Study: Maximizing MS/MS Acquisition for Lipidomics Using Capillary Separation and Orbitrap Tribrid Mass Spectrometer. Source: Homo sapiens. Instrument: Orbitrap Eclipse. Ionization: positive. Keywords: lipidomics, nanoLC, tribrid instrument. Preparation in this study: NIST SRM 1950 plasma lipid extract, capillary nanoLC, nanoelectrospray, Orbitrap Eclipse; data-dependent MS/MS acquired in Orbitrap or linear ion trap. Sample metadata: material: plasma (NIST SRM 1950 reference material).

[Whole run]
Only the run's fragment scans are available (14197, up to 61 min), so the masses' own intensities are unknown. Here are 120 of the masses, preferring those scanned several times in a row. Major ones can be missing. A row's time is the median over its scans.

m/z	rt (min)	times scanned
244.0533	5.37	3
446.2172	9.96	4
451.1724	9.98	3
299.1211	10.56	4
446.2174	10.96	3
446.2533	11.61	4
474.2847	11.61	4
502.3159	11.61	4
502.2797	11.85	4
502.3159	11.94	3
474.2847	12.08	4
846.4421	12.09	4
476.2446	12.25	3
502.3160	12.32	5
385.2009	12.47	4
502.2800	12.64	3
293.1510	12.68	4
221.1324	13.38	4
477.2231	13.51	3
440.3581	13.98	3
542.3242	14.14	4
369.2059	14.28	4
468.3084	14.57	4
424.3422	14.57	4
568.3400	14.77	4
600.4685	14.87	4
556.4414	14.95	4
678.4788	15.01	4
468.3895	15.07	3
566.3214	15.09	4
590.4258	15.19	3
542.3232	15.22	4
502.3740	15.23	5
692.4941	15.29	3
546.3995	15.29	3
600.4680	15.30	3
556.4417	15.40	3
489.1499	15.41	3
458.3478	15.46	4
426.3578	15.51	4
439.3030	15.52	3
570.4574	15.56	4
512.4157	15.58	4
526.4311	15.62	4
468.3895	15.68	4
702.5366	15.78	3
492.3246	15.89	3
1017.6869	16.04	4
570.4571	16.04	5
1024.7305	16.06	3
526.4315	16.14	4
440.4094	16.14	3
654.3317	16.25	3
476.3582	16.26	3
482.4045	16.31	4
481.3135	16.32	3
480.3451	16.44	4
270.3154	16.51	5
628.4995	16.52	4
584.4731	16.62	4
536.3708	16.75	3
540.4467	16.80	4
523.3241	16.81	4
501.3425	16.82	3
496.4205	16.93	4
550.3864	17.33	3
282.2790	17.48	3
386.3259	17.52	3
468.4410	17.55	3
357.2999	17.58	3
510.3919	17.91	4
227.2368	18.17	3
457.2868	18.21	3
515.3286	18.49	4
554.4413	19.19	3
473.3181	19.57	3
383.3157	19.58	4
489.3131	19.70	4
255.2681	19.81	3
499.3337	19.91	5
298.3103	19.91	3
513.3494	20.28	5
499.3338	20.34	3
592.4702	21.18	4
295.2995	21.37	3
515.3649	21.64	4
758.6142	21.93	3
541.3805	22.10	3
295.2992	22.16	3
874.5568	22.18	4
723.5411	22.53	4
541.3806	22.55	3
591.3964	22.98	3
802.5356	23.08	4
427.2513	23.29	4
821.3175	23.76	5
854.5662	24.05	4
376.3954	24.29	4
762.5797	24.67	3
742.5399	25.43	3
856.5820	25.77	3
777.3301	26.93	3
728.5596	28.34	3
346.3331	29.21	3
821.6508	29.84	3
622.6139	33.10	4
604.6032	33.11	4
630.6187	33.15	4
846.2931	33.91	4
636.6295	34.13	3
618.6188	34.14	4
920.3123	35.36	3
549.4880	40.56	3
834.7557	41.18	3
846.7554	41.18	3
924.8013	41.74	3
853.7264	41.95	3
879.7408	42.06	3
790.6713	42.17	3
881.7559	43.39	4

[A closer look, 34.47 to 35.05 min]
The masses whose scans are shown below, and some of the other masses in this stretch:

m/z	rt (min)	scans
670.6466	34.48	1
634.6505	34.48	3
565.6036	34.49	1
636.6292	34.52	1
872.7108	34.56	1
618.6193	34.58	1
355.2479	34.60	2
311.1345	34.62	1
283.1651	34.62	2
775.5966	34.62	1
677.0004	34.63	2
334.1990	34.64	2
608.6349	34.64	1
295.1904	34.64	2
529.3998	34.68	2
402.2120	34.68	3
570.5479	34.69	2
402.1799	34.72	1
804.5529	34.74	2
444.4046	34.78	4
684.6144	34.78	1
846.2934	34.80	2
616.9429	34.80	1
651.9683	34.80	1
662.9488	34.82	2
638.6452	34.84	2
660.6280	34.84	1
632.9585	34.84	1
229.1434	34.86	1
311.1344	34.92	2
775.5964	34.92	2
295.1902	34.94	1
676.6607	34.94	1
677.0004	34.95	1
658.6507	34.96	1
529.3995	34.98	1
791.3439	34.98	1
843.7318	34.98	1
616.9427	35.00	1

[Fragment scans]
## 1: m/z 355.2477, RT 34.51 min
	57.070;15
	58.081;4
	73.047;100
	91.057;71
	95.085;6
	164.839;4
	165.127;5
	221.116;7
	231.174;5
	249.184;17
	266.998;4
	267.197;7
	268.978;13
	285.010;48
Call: Likely siloxane background ion. Estimated probability 0.95.

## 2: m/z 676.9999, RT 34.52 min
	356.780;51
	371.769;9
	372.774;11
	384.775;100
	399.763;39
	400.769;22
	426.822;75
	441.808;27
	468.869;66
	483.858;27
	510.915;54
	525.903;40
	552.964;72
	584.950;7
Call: Likely inorganic or metal-containing ion. Estimated probability 0.80.

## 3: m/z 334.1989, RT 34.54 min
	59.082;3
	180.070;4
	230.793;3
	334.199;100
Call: Best ion formula, uncertain: C17H29NNaO4+. Another ion of the same compound would help confirm this.

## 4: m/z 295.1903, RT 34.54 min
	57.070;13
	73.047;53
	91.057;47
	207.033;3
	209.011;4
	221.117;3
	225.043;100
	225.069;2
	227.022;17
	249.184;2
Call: Likely siloxane background ion. Estimated probability 0.95.

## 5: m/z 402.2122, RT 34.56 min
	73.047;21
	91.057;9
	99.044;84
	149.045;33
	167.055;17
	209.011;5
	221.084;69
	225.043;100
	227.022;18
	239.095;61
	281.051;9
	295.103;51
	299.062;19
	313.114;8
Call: Likely siloxane background ion. Estimated probability 0.95.

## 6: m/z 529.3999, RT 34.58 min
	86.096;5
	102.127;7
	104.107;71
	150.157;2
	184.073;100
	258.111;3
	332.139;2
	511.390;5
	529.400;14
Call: Ranked ion formulas (unconfirmed): C32H53N2O4+, score 0.88. Under C32H53N2O4+: assigned product ions: 511.390 C32H51N2O3+, 104.107 C5H14NO+, 102.127 C6H16N+, 86.096 C5H12N+. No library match.

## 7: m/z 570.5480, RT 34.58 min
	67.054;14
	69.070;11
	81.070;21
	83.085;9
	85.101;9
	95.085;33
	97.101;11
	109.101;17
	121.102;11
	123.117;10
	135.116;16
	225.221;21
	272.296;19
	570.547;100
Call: By mass alone: 135.116 C10H15+, 123.117 C9H15+, 109.101 C8H13+, 97.101 C7H13+, 95.085 C7H11+, 85.101 C6H13+, 83.085 C6H11+, 81.070 C6H9+, 69.070 C5H9+, 67.054 C5H7+. No formula scored well. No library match.

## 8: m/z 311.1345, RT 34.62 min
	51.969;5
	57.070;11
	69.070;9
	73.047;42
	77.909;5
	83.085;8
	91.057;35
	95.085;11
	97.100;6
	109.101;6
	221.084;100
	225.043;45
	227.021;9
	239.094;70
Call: Likely siloxane background ion. Estimated probability 0.95.

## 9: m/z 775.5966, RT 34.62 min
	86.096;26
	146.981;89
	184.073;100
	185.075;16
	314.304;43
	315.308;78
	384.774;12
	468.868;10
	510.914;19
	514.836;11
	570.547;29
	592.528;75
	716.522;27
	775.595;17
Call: A weak lead: PC 34:2, C42H80NO8P, [M+NH4]+. Estimated probability 0.61.
Fragment ions:
- m/z 86.096 C5H12N+
- m/z 184.073 C5H15NO4P+
- m/z 314.304 C19H40NO2+
- m/z 592.528 C37H70NO4+
- m/z 716.522 C39H75NO8P+
- m/z 775.595 precursor

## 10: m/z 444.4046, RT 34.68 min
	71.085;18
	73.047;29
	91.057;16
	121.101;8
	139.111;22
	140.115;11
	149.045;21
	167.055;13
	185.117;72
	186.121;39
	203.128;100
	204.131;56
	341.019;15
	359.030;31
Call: Likely formula C26H50O4 ([M+NH4]+, ion C26H54NO4+). Some main peaks are unassigned, so the spectrum may be mixed.

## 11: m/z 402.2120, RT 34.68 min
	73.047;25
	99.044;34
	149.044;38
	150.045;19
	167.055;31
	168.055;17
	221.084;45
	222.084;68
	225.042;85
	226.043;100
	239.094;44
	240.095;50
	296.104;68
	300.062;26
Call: Likely siloxane background ion. A better scan would help confirm this. Estimated probability 0.93.

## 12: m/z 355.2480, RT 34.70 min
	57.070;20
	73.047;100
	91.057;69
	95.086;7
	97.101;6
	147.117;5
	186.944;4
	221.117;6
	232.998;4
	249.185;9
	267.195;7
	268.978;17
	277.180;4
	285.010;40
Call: Likely siloxane background ion. Estimated probability 0.95.

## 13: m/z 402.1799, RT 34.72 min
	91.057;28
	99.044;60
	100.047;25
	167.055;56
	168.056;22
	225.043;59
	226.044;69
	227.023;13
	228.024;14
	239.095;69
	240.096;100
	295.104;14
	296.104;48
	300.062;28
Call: By mass alone: 99.044 C5H7O2+. No formula scored well. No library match.

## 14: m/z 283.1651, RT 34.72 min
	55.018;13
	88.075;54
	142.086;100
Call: Best ion formula, uncertain: C14H23N2O4+. Estimated probability 0.74.
Fragment ions:
- m/z 55.018 C3H3O+
- m/z 88.075 C4H10NO+
- m/z 142.086 C7H12NO2+

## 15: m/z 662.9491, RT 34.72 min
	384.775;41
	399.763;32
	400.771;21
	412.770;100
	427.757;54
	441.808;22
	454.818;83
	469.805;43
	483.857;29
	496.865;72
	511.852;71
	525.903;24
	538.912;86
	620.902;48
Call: Likely inorganic or metal-containing ion. Estimated probability 0.80.

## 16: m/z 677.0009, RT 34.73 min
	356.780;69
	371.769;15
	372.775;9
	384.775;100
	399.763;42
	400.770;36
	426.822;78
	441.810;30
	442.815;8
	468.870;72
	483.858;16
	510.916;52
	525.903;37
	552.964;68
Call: Likely inorganic or metal-containing ion. Estimated probability 0.80.

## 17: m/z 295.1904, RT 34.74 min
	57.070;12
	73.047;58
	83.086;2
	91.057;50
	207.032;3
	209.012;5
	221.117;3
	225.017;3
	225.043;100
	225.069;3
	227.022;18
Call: Likely siloxane background ion. Estimated probability 0.95.

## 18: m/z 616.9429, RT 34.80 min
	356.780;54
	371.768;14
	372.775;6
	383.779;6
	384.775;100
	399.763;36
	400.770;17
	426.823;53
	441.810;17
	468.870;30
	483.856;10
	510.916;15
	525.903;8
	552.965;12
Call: Likely inorganic or metal-containing ion. Estimated probability 0.80.

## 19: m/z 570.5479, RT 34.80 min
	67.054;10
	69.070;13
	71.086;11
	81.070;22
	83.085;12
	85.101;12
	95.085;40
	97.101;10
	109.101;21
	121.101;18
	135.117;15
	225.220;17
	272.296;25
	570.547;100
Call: By mass alone: 121.101 C9H13+, 109.101 C8H13+, 97.101 C7H13+, 95.085 C7H11+, 85.101 C6H13+, 83.085 C6H11+, 81.070 C6H9+, 71.086 C5H11+, 69.070 C5H9+, 67.054 C5H7+. No formula scored well. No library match.

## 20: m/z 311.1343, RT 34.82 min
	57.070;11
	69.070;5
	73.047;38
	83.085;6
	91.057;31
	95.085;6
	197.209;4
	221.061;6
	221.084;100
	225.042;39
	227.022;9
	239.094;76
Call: Likely siloxane background ion. Estimated probability 0.95.

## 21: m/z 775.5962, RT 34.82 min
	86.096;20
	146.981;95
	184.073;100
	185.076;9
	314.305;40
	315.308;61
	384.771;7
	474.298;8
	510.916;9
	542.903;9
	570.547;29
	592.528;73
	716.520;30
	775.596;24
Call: A weak lead: PC 34:2, C42H80NO8P, [M+NH4]+. Estimated probability 0.61.
Fragment ions:
- m/z 86.096 C5H12N+
- m/z 184.073 C5H15NO4P+
- m/z 314.305 C19H40NO2+
- m/z 474.298 C24H45NO6P+
- m/z 592.528 C37H70NO4+
- m/z 716.520 C39H75NO8P+
- m/z 775.596 precursor

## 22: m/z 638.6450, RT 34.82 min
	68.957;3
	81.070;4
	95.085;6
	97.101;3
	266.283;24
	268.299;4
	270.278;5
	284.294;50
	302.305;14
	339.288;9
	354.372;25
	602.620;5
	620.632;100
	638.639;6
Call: Likely the lipid Cer 41:0;O2 (C41H83NO3, [M+H]+). Estimated probability 0.82.
Fragment ions:
- m/z 81.070 C6H9+
- m/z 95.085 C7H11+
- m/z 266.283 C18H36N+
- m/z 270.278 C17H36NO+
- m/z 284.294 C18H38NO+
- m/z 302.305 C18H40NO2+
- m/z 339.288 C21H39O3+
- m/z 354.372 C23H48NO+
- m/z 602.620 C41H80NO+
- m/z 620.632 C41H82NO2+
- m/z 638.639 precursor

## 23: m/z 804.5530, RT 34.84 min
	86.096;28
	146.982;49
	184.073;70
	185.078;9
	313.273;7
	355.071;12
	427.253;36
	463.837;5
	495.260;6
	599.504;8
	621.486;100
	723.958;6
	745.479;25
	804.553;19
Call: Best ion formula, uncertain: C44H80NNaO8P+. Estimated probability 0.62.
Fragment ions:
- m/z 86.096 C5H12N+
- m/z 146.982 C2H5NaO4P+
- m/z 313.273 C19H37O3+
- m/z 621.486 C41H65O4+
- m/z 804.553 precursor

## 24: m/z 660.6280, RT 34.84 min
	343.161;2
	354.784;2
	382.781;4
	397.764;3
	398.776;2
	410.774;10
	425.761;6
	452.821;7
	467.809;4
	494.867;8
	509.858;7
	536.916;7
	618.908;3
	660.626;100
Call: Appears at about the same time as scan 22, and the two masses fit one molecule, C41H83NO3, as [M+H]+ there and [M+Na]+ here. The ion is then C41H83NNaO3+.

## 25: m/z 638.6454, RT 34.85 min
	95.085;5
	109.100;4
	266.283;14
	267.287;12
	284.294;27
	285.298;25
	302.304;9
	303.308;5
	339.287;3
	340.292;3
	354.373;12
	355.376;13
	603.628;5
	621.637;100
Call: Composition C41H84NO3+; not identified further.

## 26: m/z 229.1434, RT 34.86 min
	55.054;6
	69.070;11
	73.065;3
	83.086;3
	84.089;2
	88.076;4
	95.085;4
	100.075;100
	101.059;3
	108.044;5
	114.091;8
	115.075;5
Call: Best ion formula, uncertain: C12H21O4+. Another ion of the same compound would help confirm this. Some main peaks are unassigned, so the spectrum may be mixed.

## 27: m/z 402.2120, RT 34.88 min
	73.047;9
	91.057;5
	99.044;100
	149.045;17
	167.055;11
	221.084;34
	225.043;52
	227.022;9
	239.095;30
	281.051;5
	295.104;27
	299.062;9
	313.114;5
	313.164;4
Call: Likely siloxane background ion. Estimated probability 0.95.

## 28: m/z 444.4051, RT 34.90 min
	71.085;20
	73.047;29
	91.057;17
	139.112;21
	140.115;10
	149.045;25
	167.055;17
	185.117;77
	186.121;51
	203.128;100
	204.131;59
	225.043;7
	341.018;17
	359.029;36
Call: Likely formula C26H50O4 ([M+NH4]+, ion C26H54NO4+). Some main peaks are unassigned, so the spectrum may be mixed.

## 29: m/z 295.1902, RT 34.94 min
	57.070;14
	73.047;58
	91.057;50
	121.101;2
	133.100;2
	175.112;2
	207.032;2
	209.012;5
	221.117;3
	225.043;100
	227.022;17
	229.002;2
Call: Likely siloxane background ion. Estimated probability 0.95.

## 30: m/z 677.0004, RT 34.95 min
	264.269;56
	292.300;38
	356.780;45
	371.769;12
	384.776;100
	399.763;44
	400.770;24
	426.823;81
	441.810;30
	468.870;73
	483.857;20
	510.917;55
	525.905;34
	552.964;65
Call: Likely inorganic or metal-containing ion. Estimated probability 0.80.

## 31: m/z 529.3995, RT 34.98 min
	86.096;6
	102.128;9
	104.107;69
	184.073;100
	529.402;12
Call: By mass alone: 104.107 C5H14NO+, 102.128 C6H16N+, 86.096 C5H12N+. Possible markers: 104.107 (choline). No formula scored well. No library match.

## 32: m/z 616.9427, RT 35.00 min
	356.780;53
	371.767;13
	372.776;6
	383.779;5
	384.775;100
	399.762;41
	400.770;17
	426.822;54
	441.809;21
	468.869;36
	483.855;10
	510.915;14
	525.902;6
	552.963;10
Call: Likely inorganic or metal-containing ion. Estimated probability 0.80.

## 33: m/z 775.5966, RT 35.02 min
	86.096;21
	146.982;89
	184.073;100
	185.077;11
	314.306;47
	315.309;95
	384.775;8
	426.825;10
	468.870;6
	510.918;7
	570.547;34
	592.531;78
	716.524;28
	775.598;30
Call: A weak lead: PC 34:2, C42H80NO8P, [M+NH4]+.

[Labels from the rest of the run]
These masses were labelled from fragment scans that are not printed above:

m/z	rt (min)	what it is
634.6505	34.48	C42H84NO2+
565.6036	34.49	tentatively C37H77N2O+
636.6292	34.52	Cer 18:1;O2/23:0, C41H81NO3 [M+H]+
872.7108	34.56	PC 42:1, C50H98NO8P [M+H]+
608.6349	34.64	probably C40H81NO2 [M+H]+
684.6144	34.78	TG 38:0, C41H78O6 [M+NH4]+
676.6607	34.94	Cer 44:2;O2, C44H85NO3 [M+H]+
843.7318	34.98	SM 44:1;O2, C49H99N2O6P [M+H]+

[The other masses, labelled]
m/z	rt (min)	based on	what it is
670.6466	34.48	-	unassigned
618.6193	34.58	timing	probably [M+H-H2O]+ of the molecule that gives 636.6292 (Cer 18:1;O2/23:0)
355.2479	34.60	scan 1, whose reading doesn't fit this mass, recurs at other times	unassigned (perhaps background, or a peak's tail)
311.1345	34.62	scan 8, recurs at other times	probably a siloxane background ion (perhaps background, or a peak's tail)
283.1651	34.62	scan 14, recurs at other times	tentatively C14H23N2O4+ (perhaps background, or a peak's tail)
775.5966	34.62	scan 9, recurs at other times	tentatively PC 34:2, C42H80NO8P [M+NH4]+ (perhaps background, or a peak's tail)
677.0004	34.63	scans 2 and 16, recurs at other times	probably an inorganic or metal-containing ion (perhaps background, or a peak's tail)
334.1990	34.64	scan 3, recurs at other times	tentatively C17H29NNaO4+ (perhaps background, or a peak's tail)
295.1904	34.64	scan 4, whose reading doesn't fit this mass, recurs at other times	unassigned (perhaps background, or a peak's tail)
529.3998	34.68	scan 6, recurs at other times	unassigned (perhaps background, or a peak's tail)
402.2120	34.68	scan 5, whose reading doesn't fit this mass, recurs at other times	unassigned (perhaps background, or a peak's tail)
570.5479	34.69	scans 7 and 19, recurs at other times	unassigned (perhaps background, or a peak's tail)
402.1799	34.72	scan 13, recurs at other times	unassigned (perhaps background, or a peak's tail)
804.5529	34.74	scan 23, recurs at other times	tentatively C44H80NNaO8P+ (perhaps background, or a peak's tail)
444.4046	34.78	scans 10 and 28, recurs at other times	probably C26H50O4 [M+NH4]+ (the spectrum may be mixed) (perhaps background, or a peak's tail)
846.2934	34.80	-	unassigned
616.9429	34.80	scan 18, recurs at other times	probably an inorganic or metal-containing ion (perhaps background, or a peak's tail)
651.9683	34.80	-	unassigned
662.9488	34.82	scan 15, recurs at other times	probably an inorganic or metal-containing ion (perhaps background, or a peak's tail)
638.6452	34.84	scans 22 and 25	likely Cer 41:0;O2, C41H83NO3 [M+H]+
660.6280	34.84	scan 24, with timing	probably [M+Na]+ of the molecule that gives 638.6452 (likely Cer 41:0;O2)
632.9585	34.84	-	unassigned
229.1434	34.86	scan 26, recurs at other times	tentatively C12H21O4+ (the spectrum may be mixed) (perhaps background, or a peak's tail)
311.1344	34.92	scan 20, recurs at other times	probably a siloxane background ion (perhaps background, or a peak's tail)
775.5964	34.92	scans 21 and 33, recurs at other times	tentatively PC 34:2, C42H80NO8P [M+NH4]+ (perhaps background, or a peak's tail)
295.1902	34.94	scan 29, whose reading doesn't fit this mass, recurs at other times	unassigned (perhaps background, or a peak's tail)
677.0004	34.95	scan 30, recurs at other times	probably an inorganic or metal-containing ion (perhaps background, or a peak's tail)
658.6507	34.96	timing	probably [M+H-H2O]+ of the molecule that gives 676.6607 (Cer 44:2;O2)
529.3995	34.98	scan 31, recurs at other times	unassigned (perhaps background, or a peak's tail)
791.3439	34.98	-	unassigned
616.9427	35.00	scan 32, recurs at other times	probably an inorganic or metal-containing ion (perhaps background, or a peak's tail)

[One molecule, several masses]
- At 34.52 min, 2 masses probably come from one molecule, Cer 18:1;O2/23:0 (C41H81NO3): 636.6292 [M+H]+ and 618.6193 [M+H-H2O]+.
- At 34.84 min, 2 masses probably come from one molecule, likely Cer 41:0;O2 (C41H83NO3): 638.6452 [M+H]+ and 660.6280 [M+Na]+.
- At 34.94 min, 2 masses probably come from one molecule, Cer 44:2;O2 (C44H85NO3): 676.6607 [M+H]+ and 658.6507 [M+H-H2O]+.